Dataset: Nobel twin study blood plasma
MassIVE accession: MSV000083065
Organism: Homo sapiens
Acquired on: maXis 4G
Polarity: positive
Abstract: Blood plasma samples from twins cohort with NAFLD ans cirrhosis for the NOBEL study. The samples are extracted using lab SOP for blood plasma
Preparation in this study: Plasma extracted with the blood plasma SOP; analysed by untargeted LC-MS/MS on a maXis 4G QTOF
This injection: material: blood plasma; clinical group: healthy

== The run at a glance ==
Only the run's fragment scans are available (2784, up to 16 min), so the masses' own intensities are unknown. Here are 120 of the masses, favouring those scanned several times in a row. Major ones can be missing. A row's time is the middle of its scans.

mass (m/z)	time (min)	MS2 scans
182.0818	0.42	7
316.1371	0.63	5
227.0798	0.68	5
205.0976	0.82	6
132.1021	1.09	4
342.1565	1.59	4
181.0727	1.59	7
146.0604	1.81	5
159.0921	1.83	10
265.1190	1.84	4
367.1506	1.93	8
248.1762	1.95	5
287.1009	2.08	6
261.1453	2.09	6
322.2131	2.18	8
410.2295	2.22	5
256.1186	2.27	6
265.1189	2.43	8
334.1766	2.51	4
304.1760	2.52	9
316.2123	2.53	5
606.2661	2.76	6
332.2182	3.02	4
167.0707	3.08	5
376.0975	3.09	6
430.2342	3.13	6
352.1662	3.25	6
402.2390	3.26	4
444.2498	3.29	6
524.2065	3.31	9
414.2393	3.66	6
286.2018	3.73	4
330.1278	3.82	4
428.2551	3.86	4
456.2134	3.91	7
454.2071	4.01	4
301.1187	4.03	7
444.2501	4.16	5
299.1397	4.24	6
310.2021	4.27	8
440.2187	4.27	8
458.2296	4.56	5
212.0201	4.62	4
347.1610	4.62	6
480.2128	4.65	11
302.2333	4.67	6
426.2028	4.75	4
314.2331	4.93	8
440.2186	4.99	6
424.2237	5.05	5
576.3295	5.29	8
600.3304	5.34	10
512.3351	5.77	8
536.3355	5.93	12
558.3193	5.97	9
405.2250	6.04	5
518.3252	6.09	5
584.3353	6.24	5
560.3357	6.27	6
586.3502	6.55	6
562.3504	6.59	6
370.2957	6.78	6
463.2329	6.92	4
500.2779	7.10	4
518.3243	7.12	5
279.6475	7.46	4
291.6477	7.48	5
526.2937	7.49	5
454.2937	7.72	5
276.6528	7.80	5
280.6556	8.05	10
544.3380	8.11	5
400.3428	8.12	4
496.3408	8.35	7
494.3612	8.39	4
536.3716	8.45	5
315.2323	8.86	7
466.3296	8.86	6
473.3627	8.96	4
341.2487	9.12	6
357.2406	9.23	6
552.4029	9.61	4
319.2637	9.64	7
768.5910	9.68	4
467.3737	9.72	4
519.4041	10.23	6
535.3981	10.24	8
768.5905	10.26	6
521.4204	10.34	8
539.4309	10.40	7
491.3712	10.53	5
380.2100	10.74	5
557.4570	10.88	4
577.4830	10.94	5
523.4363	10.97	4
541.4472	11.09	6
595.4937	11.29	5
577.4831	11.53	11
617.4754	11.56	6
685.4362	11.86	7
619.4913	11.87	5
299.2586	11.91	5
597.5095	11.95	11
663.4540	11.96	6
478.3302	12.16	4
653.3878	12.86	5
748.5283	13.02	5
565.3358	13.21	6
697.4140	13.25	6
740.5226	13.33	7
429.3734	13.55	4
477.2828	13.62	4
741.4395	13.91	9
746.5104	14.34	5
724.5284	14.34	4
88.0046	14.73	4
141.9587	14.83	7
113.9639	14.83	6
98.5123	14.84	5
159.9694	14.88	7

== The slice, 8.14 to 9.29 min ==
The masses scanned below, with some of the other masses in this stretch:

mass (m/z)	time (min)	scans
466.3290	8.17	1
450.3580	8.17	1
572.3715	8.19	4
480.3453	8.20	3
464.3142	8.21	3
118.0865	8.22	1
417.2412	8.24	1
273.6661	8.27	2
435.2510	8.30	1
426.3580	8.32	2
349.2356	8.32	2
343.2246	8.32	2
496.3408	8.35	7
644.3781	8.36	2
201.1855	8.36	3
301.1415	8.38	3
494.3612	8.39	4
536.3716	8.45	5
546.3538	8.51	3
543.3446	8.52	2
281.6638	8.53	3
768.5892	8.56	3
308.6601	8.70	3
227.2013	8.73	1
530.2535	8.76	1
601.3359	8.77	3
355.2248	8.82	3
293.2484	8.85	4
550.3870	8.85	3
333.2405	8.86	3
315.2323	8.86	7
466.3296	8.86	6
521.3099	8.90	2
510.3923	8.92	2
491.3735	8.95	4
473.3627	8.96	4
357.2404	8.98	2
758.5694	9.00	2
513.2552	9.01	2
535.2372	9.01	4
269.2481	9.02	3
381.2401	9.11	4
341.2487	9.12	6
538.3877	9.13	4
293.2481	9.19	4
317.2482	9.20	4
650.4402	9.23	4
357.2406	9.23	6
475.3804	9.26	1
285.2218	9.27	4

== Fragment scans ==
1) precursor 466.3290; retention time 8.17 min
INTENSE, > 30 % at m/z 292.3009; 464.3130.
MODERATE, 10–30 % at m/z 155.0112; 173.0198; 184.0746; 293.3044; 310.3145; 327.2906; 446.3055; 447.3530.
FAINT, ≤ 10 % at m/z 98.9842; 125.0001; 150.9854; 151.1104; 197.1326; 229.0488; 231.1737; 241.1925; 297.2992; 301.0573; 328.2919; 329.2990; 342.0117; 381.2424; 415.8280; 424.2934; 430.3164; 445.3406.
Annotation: The ion is C23H49NO6P+. A better scan would help confirm this.

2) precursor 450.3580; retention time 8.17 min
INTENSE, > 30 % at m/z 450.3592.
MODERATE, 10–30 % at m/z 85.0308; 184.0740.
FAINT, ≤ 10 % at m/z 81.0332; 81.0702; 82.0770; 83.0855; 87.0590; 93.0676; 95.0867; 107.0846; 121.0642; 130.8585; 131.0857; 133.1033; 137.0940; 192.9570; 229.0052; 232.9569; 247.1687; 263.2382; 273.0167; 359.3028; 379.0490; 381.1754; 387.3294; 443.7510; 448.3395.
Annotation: Fragments with one fitting formula: 131.0857 C10H11+, 83.0855 C6H11+, 81.0702 C6H9+, 81.0332 C5H5O+. No confident formula. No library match.

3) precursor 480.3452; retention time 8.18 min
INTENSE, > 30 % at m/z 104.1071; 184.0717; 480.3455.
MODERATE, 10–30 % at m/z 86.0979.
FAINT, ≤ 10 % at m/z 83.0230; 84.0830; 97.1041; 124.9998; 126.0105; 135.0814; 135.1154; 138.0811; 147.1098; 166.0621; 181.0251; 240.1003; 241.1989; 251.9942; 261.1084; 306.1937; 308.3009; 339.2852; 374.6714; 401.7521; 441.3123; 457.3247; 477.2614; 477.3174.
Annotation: The ion is C24H51NO6P+.

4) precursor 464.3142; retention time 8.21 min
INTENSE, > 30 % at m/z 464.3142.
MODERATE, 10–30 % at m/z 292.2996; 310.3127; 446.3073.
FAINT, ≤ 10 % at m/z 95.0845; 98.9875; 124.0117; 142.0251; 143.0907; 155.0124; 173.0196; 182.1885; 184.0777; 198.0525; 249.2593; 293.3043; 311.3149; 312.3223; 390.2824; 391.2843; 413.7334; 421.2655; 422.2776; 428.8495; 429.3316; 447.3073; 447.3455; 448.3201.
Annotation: The ion is C23H47NO6P+. A better scan would help confirm this.

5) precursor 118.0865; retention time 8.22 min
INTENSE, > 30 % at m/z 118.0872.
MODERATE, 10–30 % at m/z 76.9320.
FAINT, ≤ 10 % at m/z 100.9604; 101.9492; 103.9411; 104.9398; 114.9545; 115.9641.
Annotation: Tentative composition C5H12NO2+.

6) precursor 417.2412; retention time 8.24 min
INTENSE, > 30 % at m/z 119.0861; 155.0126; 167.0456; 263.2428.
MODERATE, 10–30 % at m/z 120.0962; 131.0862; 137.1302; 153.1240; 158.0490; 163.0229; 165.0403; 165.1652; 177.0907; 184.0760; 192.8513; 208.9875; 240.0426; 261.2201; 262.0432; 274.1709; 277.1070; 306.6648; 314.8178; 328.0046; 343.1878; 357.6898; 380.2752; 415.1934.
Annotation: Tentative composition C21H38O6P+. A better scan would help confirm this.

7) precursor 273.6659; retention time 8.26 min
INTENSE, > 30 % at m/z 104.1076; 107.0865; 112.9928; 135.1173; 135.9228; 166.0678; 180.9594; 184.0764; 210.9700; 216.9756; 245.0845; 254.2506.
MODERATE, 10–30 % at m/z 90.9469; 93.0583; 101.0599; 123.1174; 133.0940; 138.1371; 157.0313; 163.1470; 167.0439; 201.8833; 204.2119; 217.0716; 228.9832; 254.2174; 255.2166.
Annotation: Reads as inorganic or metal-containing ion. A better scan would help confirm this.

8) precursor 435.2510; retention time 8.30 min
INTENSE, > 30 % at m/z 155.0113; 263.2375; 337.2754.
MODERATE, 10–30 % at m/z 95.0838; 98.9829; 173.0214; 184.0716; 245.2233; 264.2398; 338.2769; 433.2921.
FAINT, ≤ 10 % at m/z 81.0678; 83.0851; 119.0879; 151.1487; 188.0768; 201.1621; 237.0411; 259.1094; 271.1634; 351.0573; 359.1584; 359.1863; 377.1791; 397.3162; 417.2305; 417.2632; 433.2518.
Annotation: The ion is C21H40O7P+. A better scan would help confirm this.

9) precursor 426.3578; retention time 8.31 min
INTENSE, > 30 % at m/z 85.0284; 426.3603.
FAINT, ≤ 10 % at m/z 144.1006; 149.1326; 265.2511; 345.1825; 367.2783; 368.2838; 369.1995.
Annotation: The ion is C25H48NO4+. Likely class: Fatty Acyls. A better scan would help confirm this.
Peak assignments: 426.3603 precursor; 85.0284 C4H5O2+

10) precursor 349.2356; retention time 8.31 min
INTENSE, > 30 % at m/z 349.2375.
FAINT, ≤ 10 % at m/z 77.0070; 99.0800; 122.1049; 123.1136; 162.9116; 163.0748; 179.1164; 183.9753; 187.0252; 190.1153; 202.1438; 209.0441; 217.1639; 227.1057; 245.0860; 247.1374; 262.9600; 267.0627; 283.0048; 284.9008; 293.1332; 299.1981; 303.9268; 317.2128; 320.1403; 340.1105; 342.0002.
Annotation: Tentative composition C19H34NaO4+. Another ion of the same compound would help confirm this.

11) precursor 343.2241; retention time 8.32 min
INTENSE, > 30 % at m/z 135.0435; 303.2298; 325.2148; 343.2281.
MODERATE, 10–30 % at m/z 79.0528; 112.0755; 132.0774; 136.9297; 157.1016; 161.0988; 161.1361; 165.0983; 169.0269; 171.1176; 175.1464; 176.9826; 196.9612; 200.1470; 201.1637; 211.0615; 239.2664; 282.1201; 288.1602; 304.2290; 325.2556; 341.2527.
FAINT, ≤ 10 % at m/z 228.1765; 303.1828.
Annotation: The ion is C20H32NaO3+. A better scan would help confirm this.
Peak assignments: 343.2281 precursor; 325.2148 C20H30NaO2+ (H2O lost); 201.1637 C15H21+; 171.1176 C13H15+; 157.1016 C12H13+; 135.0435 C8H7O2+

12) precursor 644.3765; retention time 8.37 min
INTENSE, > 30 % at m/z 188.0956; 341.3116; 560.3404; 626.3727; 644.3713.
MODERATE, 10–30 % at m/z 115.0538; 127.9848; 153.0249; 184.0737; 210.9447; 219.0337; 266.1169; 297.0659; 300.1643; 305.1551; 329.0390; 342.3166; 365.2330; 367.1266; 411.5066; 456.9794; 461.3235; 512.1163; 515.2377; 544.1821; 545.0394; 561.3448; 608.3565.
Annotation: Tentative composition C29H59NO12P+. A better scan would help confirm this.

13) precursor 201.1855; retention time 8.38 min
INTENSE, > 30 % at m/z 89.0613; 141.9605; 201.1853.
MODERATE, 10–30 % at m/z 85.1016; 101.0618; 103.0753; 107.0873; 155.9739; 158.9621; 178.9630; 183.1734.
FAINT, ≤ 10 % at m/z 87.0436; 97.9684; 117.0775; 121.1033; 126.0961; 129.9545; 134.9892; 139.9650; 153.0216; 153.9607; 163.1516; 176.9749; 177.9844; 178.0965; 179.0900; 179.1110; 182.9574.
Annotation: Tentative composition C12H25O2+. A better scan would help confirm this.

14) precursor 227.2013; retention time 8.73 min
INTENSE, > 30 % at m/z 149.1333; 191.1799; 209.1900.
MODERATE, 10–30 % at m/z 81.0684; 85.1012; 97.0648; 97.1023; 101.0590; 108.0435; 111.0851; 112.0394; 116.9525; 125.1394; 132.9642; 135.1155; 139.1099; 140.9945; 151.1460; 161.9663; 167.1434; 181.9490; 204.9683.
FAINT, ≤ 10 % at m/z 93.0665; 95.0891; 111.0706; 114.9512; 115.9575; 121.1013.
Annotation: The ion is C14H27O2+. Likely class: Lactones.
Peak assignments: 209.1900 C14H25O+ (H2O lost); 191.1799 C14H23+ (2 H2O lost); 167.1434 C11H19O+ (C3H8O lost); 149.1333 C11H17+; 121.1013 C9H13+; 101.0590 C5H9O2+; 97.1023 C7H13+; 97.0648 C6H9O+; 85.1012 C6H13+
Structure candidates for C14H26O2 [M+H]+, most likely first: 0.34 delta-Tetradecalactone, CCCCCCCCCC1CCCC(=O)O1; 0.66 not listed

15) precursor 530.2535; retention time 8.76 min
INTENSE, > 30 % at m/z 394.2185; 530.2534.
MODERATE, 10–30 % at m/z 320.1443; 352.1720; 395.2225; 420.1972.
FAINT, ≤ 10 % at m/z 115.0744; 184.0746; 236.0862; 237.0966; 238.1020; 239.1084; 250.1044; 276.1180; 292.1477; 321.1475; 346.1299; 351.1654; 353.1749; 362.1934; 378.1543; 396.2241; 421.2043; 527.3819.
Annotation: Formula candidates: C24H40N3O8S+, score 0.17. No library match.

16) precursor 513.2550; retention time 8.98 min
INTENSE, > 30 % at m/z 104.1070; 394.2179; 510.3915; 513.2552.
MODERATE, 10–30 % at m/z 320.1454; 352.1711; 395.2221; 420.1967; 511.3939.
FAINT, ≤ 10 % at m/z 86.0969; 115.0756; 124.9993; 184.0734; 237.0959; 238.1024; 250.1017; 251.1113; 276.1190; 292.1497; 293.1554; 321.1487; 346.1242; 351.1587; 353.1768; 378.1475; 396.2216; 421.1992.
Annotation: Ion C32H34FN2O3+, likely [M+H]+ of C32H33FN2O3; structure open. Likely class: Pyrroles.
Peak assignments: 513.2552 precursor; 320.1454 C21H19FNO+; 292.1497 C20H19FN+; 276.1190 C19H15FN+; 238.1024 C16H13FN+; 124.9993 C4HN2O3+; 115.0756 C6H11O2+; 104.1070 C5H14NO+
Structure candidates for C32H33FN2O3 [M+H]+, most likely first: 0.19 COC(=O)CCCCn1c(-c2ccc(F)cc2)c(-c2ccccc2)c(C(=O)Nc2ccccc2)c1C(C)C (in silico); 0.81 not listed

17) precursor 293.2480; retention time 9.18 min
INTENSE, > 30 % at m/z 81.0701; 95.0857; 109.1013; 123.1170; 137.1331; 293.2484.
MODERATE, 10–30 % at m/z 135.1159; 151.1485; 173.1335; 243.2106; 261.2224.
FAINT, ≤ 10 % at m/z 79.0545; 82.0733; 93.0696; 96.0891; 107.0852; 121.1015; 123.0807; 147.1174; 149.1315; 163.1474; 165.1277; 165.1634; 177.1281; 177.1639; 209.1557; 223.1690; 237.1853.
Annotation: The ion is C19H33O2+.
Peak assignments: 293.2484 precursor; 261.2224 C18H29O+ (CH4O lost); 243.2106 C18H27+; 237.1853 C15H25O2+ (C4H8 lost); 223.1690 C14H23O2+ (C5H10 lost); 177.1639 C13H21+; 177.1281 C12H17O+; 165.1634 C12H21+; 165.1277 C11H17O+; 151.1485 C11H19+; 147.1174 C11H15+; 137.1331 C10H17+; 123.1170 C9H15+; 123.0807 C8H11O+; 121.1015 C9H13+; 109.1013 C8H13+; 107.0852 C8H11+; 95.0857 C7H11+; 93.0696 C7H9+; 81.0701 C6H9+; 79.0545 C6H7+

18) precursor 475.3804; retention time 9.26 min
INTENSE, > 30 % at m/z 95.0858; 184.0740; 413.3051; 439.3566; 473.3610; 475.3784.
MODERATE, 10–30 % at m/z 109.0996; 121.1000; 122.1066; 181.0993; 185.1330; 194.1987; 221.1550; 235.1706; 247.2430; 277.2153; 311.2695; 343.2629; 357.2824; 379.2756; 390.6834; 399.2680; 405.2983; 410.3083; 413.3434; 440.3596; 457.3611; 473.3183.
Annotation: Fragments with one fitting formula: 95.0858 C7H11+. No confident formula. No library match.

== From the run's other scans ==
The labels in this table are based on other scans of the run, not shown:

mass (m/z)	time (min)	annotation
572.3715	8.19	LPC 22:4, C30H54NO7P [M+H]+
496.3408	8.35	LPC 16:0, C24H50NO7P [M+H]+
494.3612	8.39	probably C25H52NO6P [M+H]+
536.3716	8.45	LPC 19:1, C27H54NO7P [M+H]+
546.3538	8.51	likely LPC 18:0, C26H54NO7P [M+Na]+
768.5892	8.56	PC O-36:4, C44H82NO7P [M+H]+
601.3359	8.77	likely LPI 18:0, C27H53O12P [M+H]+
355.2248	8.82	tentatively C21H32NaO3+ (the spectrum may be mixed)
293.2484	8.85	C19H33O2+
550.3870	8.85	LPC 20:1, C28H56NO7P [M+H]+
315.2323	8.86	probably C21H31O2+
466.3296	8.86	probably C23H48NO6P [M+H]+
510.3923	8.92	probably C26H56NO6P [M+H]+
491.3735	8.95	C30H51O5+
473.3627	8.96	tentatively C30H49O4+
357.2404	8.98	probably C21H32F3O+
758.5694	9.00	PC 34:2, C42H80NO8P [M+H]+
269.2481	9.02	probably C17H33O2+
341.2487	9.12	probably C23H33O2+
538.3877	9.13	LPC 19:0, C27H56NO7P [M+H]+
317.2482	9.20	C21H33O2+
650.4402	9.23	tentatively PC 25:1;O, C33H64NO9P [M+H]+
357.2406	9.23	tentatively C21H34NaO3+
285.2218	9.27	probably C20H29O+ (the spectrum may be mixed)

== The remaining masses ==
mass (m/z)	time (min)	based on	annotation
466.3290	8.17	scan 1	probably C23H49NO6P+
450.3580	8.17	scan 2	no label
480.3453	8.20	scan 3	probably C24H51NO6P+
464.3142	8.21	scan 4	probably C23H47NO6P+
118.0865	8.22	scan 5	tentatively C5H12NO2+
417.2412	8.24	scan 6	tentatively C21H38O6P+
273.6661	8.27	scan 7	probably an inorganic or metal-containing ion
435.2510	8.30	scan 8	probably C21H40O7P+
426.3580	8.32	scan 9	probably C25H48NO4+
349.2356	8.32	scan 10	tentatively C19H34NaO4+
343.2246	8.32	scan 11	probably C20H32NaO3+
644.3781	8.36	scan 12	tentatively C29H59NO12P+
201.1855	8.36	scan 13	tentatively C12H25O2+
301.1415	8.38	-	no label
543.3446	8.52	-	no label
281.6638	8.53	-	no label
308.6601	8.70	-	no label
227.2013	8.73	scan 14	C14H27O2+
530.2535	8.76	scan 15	no label
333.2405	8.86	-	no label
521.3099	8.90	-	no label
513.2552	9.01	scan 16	probably C32H33FN2O3 [M+H]+
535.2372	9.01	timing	probably [M+Na]+ of the molecule that gives 513.2552 (C32H33FN2O3)
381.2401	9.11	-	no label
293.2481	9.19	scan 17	C19H33O2+
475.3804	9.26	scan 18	no label

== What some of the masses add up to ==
- At 9.01 min, 2 masses probably come from one molecule, C32H33FN2O3: 513.2552 [M+H]+ and 535.2372 [M+Na]+.